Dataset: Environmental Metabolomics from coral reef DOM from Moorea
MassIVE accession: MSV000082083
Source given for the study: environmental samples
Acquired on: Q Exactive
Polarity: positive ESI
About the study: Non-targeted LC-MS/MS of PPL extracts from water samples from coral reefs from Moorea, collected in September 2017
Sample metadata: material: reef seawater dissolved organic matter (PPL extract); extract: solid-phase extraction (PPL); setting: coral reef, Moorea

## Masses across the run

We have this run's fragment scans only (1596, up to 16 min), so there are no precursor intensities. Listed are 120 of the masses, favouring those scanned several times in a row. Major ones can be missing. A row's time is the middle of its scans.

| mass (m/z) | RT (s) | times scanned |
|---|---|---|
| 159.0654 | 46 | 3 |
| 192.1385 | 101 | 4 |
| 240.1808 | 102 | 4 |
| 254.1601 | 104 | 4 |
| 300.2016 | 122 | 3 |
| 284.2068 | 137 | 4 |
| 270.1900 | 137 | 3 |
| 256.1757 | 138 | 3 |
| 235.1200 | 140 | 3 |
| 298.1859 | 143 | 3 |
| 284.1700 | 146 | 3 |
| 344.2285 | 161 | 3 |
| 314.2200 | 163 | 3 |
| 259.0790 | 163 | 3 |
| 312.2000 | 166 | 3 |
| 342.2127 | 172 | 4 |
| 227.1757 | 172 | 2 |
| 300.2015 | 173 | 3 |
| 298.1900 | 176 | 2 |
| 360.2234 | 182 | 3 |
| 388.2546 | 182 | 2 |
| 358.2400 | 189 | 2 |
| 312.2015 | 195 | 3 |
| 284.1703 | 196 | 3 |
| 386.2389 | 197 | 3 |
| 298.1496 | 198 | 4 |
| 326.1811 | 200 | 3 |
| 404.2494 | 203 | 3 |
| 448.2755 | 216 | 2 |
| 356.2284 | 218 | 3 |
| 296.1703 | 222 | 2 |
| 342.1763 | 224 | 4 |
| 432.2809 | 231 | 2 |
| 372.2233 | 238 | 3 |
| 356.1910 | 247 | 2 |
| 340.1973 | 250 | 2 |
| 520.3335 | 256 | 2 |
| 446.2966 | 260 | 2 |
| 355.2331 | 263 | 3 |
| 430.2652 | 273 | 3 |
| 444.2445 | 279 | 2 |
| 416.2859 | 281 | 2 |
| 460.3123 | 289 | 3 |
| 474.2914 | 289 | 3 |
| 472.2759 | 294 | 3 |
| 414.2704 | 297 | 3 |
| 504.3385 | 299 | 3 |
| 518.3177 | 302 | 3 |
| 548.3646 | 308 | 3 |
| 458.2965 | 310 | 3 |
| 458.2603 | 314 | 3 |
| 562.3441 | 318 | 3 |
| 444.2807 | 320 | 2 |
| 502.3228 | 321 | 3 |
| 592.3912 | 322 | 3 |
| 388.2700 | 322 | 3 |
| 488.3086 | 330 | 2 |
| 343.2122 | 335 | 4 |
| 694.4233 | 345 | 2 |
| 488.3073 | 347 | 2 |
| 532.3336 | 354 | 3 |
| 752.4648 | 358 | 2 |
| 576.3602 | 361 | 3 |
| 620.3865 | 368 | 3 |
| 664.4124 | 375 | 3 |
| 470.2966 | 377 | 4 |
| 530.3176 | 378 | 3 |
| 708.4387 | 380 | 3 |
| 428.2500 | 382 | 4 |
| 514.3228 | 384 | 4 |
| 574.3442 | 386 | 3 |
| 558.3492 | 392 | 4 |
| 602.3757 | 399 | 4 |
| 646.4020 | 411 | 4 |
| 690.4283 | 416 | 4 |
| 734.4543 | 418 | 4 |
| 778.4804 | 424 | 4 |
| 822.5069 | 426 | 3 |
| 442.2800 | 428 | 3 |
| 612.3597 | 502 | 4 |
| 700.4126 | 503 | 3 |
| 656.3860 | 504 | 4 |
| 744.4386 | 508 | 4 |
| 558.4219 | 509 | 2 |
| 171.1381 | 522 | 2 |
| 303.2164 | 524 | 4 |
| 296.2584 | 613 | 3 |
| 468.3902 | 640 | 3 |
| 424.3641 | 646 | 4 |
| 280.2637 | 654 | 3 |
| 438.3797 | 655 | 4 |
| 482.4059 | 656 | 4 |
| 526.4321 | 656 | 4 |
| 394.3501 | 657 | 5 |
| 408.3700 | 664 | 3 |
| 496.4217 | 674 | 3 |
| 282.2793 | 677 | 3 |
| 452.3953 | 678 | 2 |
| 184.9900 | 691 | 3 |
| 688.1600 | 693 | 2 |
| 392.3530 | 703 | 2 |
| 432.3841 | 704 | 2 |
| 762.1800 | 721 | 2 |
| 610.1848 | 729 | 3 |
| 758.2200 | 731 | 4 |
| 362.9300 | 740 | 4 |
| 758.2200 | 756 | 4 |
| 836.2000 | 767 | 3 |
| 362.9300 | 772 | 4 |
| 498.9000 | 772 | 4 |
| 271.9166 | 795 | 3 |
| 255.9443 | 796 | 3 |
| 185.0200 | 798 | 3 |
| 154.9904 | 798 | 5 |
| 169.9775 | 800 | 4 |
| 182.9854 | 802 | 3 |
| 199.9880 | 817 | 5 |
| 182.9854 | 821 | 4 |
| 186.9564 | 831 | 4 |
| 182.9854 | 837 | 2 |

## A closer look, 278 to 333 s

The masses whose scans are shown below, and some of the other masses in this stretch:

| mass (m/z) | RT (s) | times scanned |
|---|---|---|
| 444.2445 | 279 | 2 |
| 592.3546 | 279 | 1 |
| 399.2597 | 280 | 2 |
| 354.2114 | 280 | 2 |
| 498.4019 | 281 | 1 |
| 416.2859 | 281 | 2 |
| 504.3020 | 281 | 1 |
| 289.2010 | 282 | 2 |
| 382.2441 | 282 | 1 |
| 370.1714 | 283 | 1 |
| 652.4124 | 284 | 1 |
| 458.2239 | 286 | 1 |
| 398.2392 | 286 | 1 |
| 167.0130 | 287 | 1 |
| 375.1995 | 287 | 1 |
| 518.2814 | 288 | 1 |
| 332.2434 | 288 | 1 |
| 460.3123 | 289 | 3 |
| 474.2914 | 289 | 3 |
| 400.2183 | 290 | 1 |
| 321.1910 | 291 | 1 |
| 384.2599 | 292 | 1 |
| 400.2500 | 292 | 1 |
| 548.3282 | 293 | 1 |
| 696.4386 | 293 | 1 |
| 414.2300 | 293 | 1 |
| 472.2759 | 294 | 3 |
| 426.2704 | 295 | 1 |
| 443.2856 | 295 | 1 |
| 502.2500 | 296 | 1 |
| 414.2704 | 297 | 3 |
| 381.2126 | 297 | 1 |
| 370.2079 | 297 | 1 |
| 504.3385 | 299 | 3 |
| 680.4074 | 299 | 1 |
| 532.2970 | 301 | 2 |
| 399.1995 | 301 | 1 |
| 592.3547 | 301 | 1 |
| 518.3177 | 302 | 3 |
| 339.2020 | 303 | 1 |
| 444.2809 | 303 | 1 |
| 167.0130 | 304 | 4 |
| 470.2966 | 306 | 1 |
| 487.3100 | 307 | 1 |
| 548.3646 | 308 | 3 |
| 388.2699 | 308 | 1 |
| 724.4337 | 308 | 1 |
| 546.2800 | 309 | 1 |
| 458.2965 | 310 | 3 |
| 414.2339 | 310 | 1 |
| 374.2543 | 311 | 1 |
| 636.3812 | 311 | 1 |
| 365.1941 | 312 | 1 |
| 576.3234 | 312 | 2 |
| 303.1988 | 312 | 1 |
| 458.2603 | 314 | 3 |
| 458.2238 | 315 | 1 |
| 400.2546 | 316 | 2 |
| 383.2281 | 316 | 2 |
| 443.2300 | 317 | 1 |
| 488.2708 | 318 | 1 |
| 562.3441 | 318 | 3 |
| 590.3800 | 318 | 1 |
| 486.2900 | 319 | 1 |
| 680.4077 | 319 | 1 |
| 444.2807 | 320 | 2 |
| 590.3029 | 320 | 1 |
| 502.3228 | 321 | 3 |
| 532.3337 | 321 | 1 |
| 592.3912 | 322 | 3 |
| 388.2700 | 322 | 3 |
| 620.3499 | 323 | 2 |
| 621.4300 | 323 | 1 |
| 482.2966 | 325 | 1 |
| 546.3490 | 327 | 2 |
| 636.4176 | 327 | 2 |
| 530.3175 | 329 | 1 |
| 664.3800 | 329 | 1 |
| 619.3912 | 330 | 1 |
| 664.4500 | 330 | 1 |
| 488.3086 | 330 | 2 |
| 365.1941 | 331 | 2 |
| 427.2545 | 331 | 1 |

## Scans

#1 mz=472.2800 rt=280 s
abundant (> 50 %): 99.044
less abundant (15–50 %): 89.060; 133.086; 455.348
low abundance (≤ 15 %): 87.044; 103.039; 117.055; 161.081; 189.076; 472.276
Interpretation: Low-mass fragments fit 161.081 C7H13O4+, 117.055 C5H9O3+, 103.039 C4H7O3+, 99.044 C5H7O2+, 89.060 C4H9O2+, 87.044 C4H7O2+. Often a marker: 89.060 (polyethylene glycol unit); isomers are possible. Formula candidates: C22H44NNaO6P+ 0.13. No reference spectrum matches.

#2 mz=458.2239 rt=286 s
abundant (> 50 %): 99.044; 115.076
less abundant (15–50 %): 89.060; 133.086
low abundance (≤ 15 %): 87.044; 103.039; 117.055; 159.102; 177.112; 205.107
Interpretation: Tentative composition C18H36NO12+. Another ion of the same compound would help confirm this. Estimated probability 0.84.
Peak assignments:
- 87.044: C4H7O2+
- 89.060: C4H9O2+
- 99.044: C5H7O2+
- 103.039: C4H7O3+
- 115.076: C6H11O2+
- 159.102: C8H15O3+

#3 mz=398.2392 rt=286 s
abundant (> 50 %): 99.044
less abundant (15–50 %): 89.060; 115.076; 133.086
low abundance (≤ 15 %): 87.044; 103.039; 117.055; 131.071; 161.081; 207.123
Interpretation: Tentative composition C17H36NO9+. Estimated probability 0.70.
Peak assignments:
- 87.044: C4H7O2+
- 89.060: C4H9O2+
- 99.044: C5H7O2+
- 103.039: C4H7O3+
- 115.076: C6H11O2+
- 117.055: C5H9O3+
- 131.071: C6H11O3+
- 161.081: C7H13O4+
- 207.123: C9H19O5+ (loss of C8H17NO4)

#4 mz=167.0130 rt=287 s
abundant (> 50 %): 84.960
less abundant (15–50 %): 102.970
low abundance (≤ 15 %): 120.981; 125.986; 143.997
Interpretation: Reads as inorganic or metal-containing ion. Estimated probability 0.80.

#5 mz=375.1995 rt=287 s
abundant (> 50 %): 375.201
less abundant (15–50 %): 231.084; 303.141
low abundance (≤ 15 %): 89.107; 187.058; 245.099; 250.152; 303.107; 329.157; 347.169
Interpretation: Tentative composition C16H32NaO8+. Estimated probability 0.54.
Peak assignments:
- 187.058: C6H12NaO5+ (loss of C10H20O3)
- 231.084: C8H16NaO6+ (loss of C8H16O2)
- 245.099: C9H18NaO6+ (loss of C7H14O2)
- 303.141: C12H24NaO7+ (loss of C4H8O)
- 329.157: C14H26NaO7+ (loss of C2H6O)
- 347.169: C14H28NaO8+ (loss of C2H4)
- 375.201: C16H32NaO8+ precursor

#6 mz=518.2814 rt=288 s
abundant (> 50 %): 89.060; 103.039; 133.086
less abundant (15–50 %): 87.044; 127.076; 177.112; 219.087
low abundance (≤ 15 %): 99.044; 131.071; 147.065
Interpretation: C21H44NO13+; most likely C21H40O13 as [M+NH4]+. No structure assigned. Estimated probability 0.91.
Peak assignments:
- 87.044: C4H7O2+
- 89.060: C4H9O2+
- 99.044: C5H7O2+
- 103.039: C4H7O3+
- 127.076: C7H11O2+
- 131.071: C6H11O3+
- 147.065: C6H11O4+
- 219.087: C9H15O6+

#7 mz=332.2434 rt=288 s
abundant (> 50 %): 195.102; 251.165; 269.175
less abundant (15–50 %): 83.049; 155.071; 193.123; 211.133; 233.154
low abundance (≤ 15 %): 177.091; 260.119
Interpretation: C17H34NO5+; most likely C17H30O5 as [M+NH4]+. No structure assigned. Estimated probability 0.80.
Peak assignments:
- 83.049: C5H7O+
- 155.071: C8H11O3+
- 177.091: C11H13O2+
- 233.154: C15H21O2+
- 251.165: C15H23O3+
- 269.175: C15H25O4+

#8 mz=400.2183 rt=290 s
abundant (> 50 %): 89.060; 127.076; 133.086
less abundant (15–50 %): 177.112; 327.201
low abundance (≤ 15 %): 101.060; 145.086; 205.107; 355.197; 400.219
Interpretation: C16H34NO10+; most likely C16H30O10 as [M+NH4]+. No structure assigned. This scan alone may not settle the call. Estimated probability 0.76.
Peak assignments:
- 89.060: C4H9O2+
- 101.060: C5H9O2+
- 127.076: C7H11O2+
- 145.086: C7H13O3+
- 205.107: C9H17O5+ (loss of C7H17NO5)
- 327.201: C14H31O8+ (loss of C2H3NO2)
- 355.197: C15H31O9+ (loss of CH3NO)
- 400.219: C16H34NO10+ precursor
Structure candidates for C16H30O10 [M+NH4]+, most likely first:
- COC(=O)COCCOCCOCCOCCOCCOCC(=O)OC, p=5%
- O=C(O)CCOCCOCCOCCOCCOCCOCCC(=O)O, p=5%
- not listed, p=90%

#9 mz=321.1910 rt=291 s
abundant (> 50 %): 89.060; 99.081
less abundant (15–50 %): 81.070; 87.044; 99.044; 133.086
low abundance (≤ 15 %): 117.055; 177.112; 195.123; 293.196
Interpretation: Tentative composition C15H29O7+. Another ion of the same compound would help confirm this. Estimated probability 0.71.
Peak assignments:
- 81.070: C6H9+
- 87.044: C4H7O2+
- 89.060: C4H9O2+
- 99.044: C5H7O2+
- 99.081: C6H11O+
- 195.123: C8H19O5+ (loss of C7H10O2)

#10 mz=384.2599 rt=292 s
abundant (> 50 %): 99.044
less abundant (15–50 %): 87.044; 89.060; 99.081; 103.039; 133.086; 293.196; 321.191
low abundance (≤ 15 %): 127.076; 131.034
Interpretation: Tentative composition C17H38NO8+. Estimated probability 0.78.
Peak assignments:
- 87.044: C4H7O2+
- 89.060: C4H9O2+
- 99.044: C5H7O2+
- 99.081: C6H11O+
- 103.039: C4H7O3+
- 127.076: C7H11O2+
- 131.034: C5H7O4+
- 293.196: C14H29O6+ (loss of C3H9NO2)
- 321.191: C15H29O7+

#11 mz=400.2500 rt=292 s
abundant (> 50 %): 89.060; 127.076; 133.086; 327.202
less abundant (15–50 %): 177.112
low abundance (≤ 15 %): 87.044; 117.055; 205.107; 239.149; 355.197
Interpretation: Low-mass fragments fit 127.076 C7H11O2+, 117.055 C5H9O3+, 89.060 C4H9O2+, 87.044 C4H7O2+. Often a marker: 89.060 (polyethylene glycol unit); isomers are possible. No confident formula. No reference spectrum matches.

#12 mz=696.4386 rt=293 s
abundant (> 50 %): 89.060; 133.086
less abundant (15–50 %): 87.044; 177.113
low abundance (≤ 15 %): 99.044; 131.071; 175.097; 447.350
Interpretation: [M+NH4]+ of C30H62O16, probably HO-PEG15-OH, OCCOCCOCCOCCOCCOCCOCCOCCOCCOCCOCCOCCOCCOCCOCCO. Estimated probability 0.88. Class: Organooxygen compounds.
Peak assignments:
- 87.044: C4H7O2+
- 89.060: C4H9O2+ (*CCOCCO)
- 99.044: C5H7O2+
- 131.071: C6H11O3+
Structure candidates for C30H62O16 [M+NH4]+, most likely first:
- HO-PEG15-OH, OCCOCCOCCOCCOCCOCCOCCOCCOCCOCCOCCOCCOCCOCCOCCO, p=88%
- not listed, p=12%

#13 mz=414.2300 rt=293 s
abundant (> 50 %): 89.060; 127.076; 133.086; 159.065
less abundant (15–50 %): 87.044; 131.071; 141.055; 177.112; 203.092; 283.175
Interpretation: Low-mass fragments fit 159.065 C7H11O4+, 141.055 C7H9O3+, 131.071 C6H11O3+, 127.076 C7H11O2+, 89.060 C4H9O2+, 87.044 C4H7O2+. Often a marker: 89.060 (polyethylene glycol unit); isomers are possible. Formula candidates: C21H36NO5S+ 0.19. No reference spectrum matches.

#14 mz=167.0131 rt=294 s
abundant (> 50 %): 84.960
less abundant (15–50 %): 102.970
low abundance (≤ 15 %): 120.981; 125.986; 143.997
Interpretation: Reads as inorganic or metal-containing ion. Estimated probability 0.80.

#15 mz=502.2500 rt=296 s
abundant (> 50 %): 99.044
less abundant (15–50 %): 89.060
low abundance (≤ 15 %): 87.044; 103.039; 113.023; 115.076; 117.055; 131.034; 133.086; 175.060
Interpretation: Tentative composition C20H40NO13+. Estimated probability 0.55.
Peak assignments:
- 87.044: C4H7O2+
- 89.060: C4H9O2+
- 99.044: C5H7O2+
- 103.039: C4H7O3+
- 113.023: C5H5O3+
- 115.076: C6H11O2+
- 117.055: C5H9O3+
- 131.034: C5H7O4+
- 175.060: C7H11O5+

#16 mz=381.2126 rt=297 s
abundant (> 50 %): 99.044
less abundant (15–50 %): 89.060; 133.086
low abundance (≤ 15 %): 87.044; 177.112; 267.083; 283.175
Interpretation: Tentative composition C17H33O9+. Another ion of the same compound would help confirm this. Estimated probability 0.86.
Peak assignments:
- 89.060: C4H9O2+
- 99.044: C5H7O2+

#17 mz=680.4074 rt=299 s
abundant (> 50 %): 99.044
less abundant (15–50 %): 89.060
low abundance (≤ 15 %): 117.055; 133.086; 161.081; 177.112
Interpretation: C29H62NO16+; most likely C29H58O16 as [M+NH4]+. No structure assigned. Estimated probability 0.91. Class: Carboxylic acids and derivatives.
Peak assignments:
- 89.060: C4H9O2+
- 99.044: C5H7O2+
- 117.055: C5H9O3+
- 161.081: C7H13O4+
Structure candidates for C29H58O16 [M+NH4]+, most likely first:
- O=C(O)CCOCCOCCOCCOCCOCCOCCOCCOCCOCCOCCOCCOCCOCCO, p=23%
- O=C(CCOCCOCCOCCOCCOCCOCCOCCO)OCCOCCOCCOCCOCCOCCO (in silico), p=4%
- COC(=O)COCCOCCOCCOCCOCCOCCOCCOCCOCCOCCOCCOCCOCCO, p=4%
- O=C(CCOCCOCCOCCOCCOCCOCCOCCOCCOCCOCCOCCOCCO)OCCO (in silico), p=3%
- not listed, p=66%

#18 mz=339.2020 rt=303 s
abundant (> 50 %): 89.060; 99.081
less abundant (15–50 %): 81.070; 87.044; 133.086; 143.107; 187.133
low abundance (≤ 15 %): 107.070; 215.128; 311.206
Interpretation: C15H31O8+; most likely C15H30O8 as [M+H]+. No structure assigned. Estimated probability 0.91.
Peak assignments:
- 81.070: C6H9+
- 87.044: C4H7O2+
- 89.060: C4H9O2+
- 99.081: C6H11O+
- 107.070: C4H11O3+
- 143.107: C8H15O2+ (loss of C7H16O6)
- 187.133: C10H19O3+ (loss of C5H12O5)
- 311.206: C14H31O7+ (loss of CO)

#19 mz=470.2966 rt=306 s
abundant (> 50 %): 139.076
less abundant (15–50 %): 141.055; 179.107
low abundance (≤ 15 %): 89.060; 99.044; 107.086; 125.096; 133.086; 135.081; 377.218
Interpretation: Tentative composition C21H44NO10+. Another ion of the same compound would help confirm this. Estimated probability 0.83.
Peak assignments:
- 89.060: C4H9O2+
- 99.044: C5H7O2+
- 107.086: C8H11+
- 125.096: C8H13O+
- 135.081: C9H11O+
- 139.076: C8H11O2+
- 141.055: C7H9O3+
- 179.107: C11H15O2+
- 377.218: C18H33O8+

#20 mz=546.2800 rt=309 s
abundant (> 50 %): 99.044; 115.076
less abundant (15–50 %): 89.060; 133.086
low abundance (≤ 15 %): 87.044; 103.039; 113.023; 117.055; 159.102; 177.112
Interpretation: Low-mass fragments fit 115.076 C6H11O2+, 113.023 C5H5O3+, 103.039 C4H7O3+, 99.044 C5H7O2+, 89.060 C4H9O2+, 87.044 C4H7O2+. Often a marker: 89.060 (polyethylene glycol unit); isomers are possible. No confident formula. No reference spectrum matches.

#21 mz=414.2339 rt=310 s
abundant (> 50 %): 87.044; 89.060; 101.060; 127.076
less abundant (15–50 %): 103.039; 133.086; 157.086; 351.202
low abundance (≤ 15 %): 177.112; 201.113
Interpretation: Tentative composition C17H36NO10+. Estimated probability 0.57.
Peak assignments:
- 87.044: C4H7O2+
- 89.060: C4H9O2+
- 101.060: C5H9O2+
- 103.039: C4H7O3+
- 127.076: C7H11O2+
- 157.086: C8H13O3+
- 201.113: C10H17O4+
- 351.202: C16H31O8+ (loss of CH5NO2)
Structure candidates for C17H32O10 [M+NH4]+, most likely first:
- COC(=O)CCOCCOCCOCCOCCOCCOCCC(=O)O, p=13%
- bis[2-[2-(2-hydroxyethoxy)ethoxy]ethyl] pentanedioate, O=C(CCCC(=O)OCCOCCOCCO)OCCOCCOCCO, p=7%
- Dextran-70, CCC1OC(COCC2OC(COC)C(O)C(OC)C2O)C(O)C(O)C1O, p=3%
- not listed, p=77%

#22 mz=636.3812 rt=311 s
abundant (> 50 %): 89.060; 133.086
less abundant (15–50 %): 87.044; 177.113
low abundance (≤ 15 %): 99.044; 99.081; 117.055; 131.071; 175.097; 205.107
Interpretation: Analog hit: HO-PEG13-OH | OCCOCCOCCOCCOCCOCCOCCOCCOCCOCCOCCOCCOCCO | [M+NH4]+ | delta +27.9949 | +CO. That gives C27H54O15 ([M+NH4]+). The scaffold is a hypothesis.
Peak assignments:
- 87.044: C4H7O2+
- 89.060: C4H9O2+
- 117.055: C5H9O3+
- 205.107: C9H17O5+

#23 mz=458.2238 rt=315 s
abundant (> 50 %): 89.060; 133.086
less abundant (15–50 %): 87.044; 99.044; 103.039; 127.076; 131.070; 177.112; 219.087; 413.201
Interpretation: Tentative composition C18H36NO12+. Estimated probability 0.57.
Peak assignments:
- 87.044: C4H7O2+
- 89.060: C4H9O2+
- 99.044: C5H7O2+
- 103.039: C4H7O3+
- 127.076: C7H11O2+
- 131.070: C6H11O3+
- 219.087: C9H15O6+
- 413.201: C17H33O11+ (loss of CH3NO)

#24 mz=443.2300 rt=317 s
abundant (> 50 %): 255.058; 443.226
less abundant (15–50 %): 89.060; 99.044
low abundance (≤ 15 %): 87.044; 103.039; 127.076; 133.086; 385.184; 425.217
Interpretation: Low-mass fragments fit 127.076 C7H11O2+, 103.039 C4H7O3+, 99.044 C5H7O2+, 89.060 C4H9O2+, 87.044 C4H7O2+. Often a marker: 89.060 (polyethylene glycol unit); isomers are possible. No confident formula. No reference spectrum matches.

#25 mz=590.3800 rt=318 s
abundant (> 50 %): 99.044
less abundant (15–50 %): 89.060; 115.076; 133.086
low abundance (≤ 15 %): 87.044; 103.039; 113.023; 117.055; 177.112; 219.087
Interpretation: Low-mass fragments fit 117.055 C5H9O3+, 115.076 C6H11O2+, 113.023 C5H5O3+, 103.039 C4H7O3+, 99.044 C5H7O2+, 89.060 C4H9O2+, 87.044 C4H7O2+. Often a marker: 89.060 (polyethylene glycol unit); isomers are possible. No confident formula. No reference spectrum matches.

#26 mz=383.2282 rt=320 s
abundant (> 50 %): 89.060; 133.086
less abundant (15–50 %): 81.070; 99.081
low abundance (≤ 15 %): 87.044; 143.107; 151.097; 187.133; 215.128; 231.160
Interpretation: C17H35O9+; most likely C17H34O9 as [M+H]+. No structure assigned. Estimated probability 0.91.
Peak assignments:
- 81.070: C6H9+
- 87.044: C4H7O2+
- 89.060: C4H9O2+
- 99.081: C6H11O+
- 143.107: C8H15O2+
- 151.097: C6H15O4+
- 187.133: C10H19O3+ (loss of C7H16O6)
- 231.160: C12H23O4+ (loss of C5H12O5)

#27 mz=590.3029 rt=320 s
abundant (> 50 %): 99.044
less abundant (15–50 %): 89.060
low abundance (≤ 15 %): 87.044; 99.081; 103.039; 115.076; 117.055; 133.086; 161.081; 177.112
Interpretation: Formula candidates: C24H48NO15+ 0.73. Top candidate: [M+NH4]+ of C24H44O15. Assuming C24H48NO15+: fragments: 117.055 C5H9O3+, 103.039 C4H7O3+, 99.044 C5H7O2+, 89.060 C4H9O2+, 87.044 C4H7O2+. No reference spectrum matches.

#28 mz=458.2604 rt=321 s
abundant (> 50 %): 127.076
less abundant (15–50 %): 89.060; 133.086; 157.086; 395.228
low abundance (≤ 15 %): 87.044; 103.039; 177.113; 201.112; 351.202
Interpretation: C19H40NO11+; most likely C19H36O11 as [M+NH4]+. No structure assigned. Estimated probability 0.95.
Peak assignments:
- 87.044: C4H7O2+
- 89.060: C4H9O2+
- 103.039: C4H7O3+
- 127.076: C7H11O2+
- 157.086: C8H13O3+
- 201.112: C10H17O4+
- 351.202: C16H31O8+ (loss of C3H9NO3)
- 395.228: C18H35O9+ (loss of CH5NO2)

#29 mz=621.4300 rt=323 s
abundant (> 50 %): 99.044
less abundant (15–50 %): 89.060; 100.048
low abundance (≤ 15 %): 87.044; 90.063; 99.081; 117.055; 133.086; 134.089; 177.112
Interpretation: Low-mass fragments fit 117.055 C5H9O3+, 99.044 C5H7O2+, 89.060 C4H9O2+. Often a marker: 89.060 (polyethylene glycol unit); isomers are possible. No confident formula. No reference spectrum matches.

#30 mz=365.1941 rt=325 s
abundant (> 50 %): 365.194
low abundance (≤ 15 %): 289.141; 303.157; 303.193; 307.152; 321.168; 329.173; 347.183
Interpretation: C18H30NaO6+; most likely C18H30O6 as [M+Na]+. No structure assigned. Estimated probability 0.98.
Peak assignments:
- 289.141: C15H22NaO4+ (loss of C3H8O2)
- 303.157: C16H24NaO4+ (loss of C2H6O2)
- 303.193: C17H28NaO3+ (loss of CH2O3)
- 307.152: C15H24NaO5+ (loss of C3H6O)
- 321.168: C16H26NaO5+ (loss of C2H4O)
- 347.183: C18H28NaO5+ (loss of H2O)
- 365.194: C18H30NaO6+ precursor
Structure candidates for C18H30O6 [M+Na]+, most likely first:
- 2,3-Dinor-TXB2 (LMFA03030003), CCCCCC(O)C=CC1OC(O)CC(O)C1CC=CCC(=O)O, p=6%
- 2,3-Dinor-6-keto-prostaglandin F1 a, CCCCCC(O)C=CC1C(O)CC(O)C1CC(=O)CCC(=O)O, p=5%
- not listed, p=89%

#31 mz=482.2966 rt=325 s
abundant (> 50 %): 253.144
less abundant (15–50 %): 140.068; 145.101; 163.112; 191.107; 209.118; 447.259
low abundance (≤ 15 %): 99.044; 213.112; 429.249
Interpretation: C22H44NO10+; most likely C22H40O10 as [M+NH4]+. No structure assigned. Estimated probability 0.98.
Peak assignments:
- 99.044: C5H7O2+
- 145.101: C11H13+
- 163.112: C11H15O+
- 191.107: C12H15O2+
- 209.118: C12H17O3+
- 213.112: C11H17O4+
- 253.144: C14H21O4+
- 429.249: C22H37O8+ (loss of 2 H2O + NH3)
- 447.259: C22H39O9+ (loss of H2O + NH3)

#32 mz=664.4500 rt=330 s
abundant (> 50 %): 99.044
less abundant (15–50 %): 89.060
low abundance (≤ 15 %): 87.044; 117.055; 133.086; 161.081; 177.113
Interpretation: C30H66NO14+; most likely C30H62O14 as [M+NH4]+. No structure assigned. This scan alone may not settle the call. Estimated probability 0.86.
Peak assignments:
- 89.060: C4H9O2+
- 99.044: C5H7O2+
- 117.055: C5H9O3+

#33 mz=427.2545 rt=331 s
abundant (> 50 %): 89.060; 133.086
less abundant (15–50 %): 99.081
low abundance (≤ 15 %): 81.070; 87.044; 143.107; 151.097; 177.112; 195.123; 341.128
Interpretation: Tentative composition C19H39O10+. Another ion of the same compound would help confirm this. Estimated probability 0.85.
Peak assignments:
- 81.070: C6H9+
- 87.044: C4H7O2+
- 89.060: C4H9O2+
- 99.081: C6H11O+
- 143.107: C8H15O2+
- 151.097: C6H15O4+
- 195.123: C8H19O5+

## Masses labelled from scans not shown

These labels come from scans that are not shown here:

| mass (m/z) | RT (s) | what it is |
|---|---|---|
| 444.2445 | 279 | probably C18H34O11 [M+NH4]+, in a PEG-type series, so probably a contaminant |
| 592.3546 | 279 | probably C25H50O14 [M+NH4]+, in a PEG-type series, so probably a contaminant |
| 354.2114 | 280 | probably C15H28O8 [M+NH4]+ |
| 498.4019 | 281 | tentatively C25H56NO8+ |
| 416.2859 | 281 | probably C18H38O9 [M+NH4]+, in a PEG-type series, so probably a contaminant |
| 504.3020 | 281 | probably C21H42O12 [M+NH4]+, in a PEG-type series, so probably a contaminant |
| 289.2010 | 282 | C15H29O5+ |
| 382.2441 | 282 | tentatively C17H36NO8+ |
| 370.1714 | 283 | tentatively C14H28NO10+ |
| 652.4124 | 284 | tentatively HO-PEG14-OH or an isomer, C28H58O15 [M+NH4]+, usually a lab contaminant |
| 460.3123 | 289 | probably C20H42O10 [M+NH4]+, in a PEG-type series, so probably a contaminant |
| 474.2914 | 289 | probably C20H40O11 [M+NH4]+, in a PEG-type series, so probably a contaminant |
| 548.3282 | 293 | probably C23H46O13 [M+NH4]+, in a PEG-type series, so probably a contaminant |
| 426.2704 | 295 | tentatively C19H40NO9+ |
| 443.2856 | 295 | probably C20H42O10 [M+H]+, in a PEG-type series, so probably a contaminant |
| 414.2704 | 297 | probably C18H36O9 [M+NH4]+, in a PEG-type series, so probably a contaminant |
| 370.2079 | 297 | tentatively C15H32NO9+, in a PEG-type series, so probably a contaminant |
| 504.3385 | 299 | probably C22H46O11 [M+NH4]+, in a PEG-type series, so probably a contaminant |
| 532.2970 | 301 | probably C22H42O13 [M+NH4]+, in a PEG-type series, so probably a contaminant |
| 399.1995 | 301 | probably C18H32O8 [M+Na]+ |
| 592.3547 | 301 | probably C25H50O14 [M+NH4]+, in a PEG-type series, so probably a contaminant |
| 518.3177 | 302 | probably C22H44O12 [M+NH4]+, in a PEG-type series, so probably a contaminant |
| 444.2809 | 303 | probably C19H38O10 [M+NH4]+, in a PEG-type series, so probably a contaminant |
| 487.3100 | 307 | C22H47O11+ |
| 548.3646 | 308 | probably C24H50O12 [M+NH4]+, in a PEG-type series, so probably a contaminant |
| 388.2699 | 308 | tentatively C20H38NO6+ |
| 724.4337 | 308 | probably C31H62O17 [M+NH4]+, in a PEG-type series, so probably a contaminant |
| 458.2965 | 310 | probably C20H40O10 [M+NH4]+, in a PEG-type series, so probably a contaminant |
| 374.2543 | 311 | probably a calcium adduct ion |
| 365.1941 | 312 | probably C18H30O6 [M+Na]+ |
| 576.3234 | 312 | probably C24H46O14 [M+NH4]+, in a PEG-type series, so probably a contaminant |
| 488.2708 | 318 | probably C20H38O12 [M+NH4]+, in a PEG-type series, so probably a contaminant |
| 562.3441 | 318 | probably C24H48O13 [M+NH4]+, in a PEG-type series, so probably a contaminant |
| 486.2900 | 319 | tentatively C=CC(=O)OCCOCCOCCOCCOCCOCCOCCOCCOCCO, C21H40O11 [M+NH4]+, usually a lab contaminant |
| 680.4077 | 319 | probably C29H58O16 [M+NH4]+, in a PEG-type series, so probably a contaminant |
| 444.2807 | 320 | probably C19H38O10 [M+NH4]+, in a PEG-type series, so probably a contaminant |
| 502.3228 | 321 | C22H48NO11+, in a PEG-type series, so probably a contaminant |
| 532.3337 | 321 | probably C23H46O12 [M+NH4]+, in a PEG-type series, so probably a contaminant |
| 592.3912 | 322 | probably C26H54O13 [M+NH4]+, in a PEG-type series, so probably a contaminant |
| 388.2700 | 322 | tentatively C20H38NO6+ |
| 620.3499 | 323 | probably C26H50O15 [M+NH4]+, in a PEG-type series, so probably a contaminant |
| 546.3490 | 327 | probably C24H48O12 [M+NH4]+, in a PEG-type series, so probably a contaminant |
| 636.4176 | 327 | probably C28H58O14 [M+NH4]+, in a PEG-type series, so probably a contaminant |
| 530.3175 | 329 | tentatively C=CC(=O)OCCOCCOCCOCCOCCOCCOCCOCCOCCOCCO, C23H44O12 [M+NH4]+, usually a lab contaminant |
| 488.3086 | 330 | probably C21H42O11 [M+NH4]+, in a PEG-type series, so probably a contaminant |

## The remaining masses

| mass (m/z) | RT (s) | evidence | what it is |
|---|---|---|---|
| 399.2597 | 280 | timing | probably [M+H]+ of the molecule that gives 416.2859 (C18H38O9), in a PEG-type series, so probably a contaminant |
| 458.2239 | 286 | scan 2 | tentatively C18H36NO12+ |
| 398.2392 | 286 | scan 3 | tentatively C17H36NO9+ |
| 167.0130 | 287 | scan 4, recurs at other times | probably an inorganic or metal-containing ion (perhaps background, or a peak's tail) |
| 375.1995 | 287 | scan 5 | tentatively C16H32NaO8+ |
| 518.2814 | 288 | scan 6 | probably C21H40O13 [M+NH4]+, in a PEG-type series, so probably a contaminant |
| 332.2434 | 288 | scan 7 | probably C17H30O5 [M+NH4]+ |
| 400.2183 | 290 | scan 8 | probably C16H30O10 [M+NH4]+, in a PEG-type series, so probably a contaminant |
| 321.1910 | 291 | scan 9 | tentatively C15H29O7+ |
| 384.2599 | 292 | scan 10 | tentatively C17H38NO8+ |
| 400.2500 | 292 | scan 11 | unlabelled |
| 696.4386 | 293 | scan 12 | likely HO-PEG15-OH, C30H62O16 [M+NH4]+, usually a lab contaminant |
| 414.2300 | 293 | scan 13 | unlabelled |
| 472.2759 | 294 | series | likely a PEG-type polymer or detergent, in a series 44.026 Da apart in neutral mass |
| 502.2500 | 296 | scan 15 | tentatively C20H40NO13+ |
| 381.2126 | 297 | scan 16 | tentatively C17H33O9+ |
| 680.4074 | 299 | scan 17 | probably C29H58O16 [M+NH4]+, in a PEG-type series, so probably a contaminant |
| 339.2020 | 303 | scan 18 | probably C15H30O8 [M+H]+ |
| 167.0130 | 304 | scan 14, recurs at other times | probably an inorganic or metal-containing ion (perhaps background, or a peak's tail) |
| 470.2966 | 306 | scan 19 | tentatively C21H44NO10+ |
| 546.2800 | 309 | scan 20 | unlabelled |
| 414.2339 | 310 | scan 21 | tentatively C17H36NO10+, in a PEG-type series, so probably a contaminant |
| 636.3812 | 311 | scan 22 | probably C27H54O15 [M+NH4]+, in a PEG-type series, so probably a contaminant |
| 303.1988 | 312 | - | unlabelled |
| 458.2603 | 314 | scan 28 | probably C19H36O11 [M+NH4]+, in a PEG-type series, so probably a contaminant |
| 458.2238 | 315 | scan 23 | tentatively C18H36NO12+ |
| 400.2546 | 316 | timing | probably [M+NH4]+ of the molecule that gives 383.2281 (C17H34O9) |
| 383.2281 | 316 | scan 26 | probably C17H34O9 [M+H]+ |
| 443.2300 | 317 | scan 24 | unlabelled |
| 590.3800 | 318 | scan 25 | unlabelled |
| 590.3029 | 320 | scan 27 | unlabelled |
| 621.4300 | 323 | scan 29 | unlabelled |
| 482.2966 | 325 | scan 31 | probably C22H40O10 [M+NH4]+ |
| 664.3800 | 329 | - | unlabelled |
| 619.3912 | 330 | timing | probably [M+H]+ of the molecule that gives 636.4176 (C28H58O14), in a PEG-type series, so probably a contaminant |
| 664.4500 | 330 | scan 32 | probably C30H62O14 [M+NH4]+ |
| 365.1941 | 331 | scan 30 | probably C18H30O6 [M+Na]+ |
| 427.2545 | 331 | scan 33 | tentatively C19H39O10+ |

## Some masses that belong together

- At 281 s, 2 masses probably come from one molecule, C18H38O9, in a PEG-type series, so probably a contaminant: 416.2859 [M+NH4]+ and 399.2597 [M+H]+.
- At 316 s, 2 masses probably come from one molecule, C17H34O9: 383.2281 [M+H]+ and 400.2546 [M+NH4]+.
- At 327 s, 2 masses probably come from one molecule, C28H58O14, in a PEG-type series, so probably a contaminant: 636.4176 [M+NH4]+ and 619.3912 [M+H]+.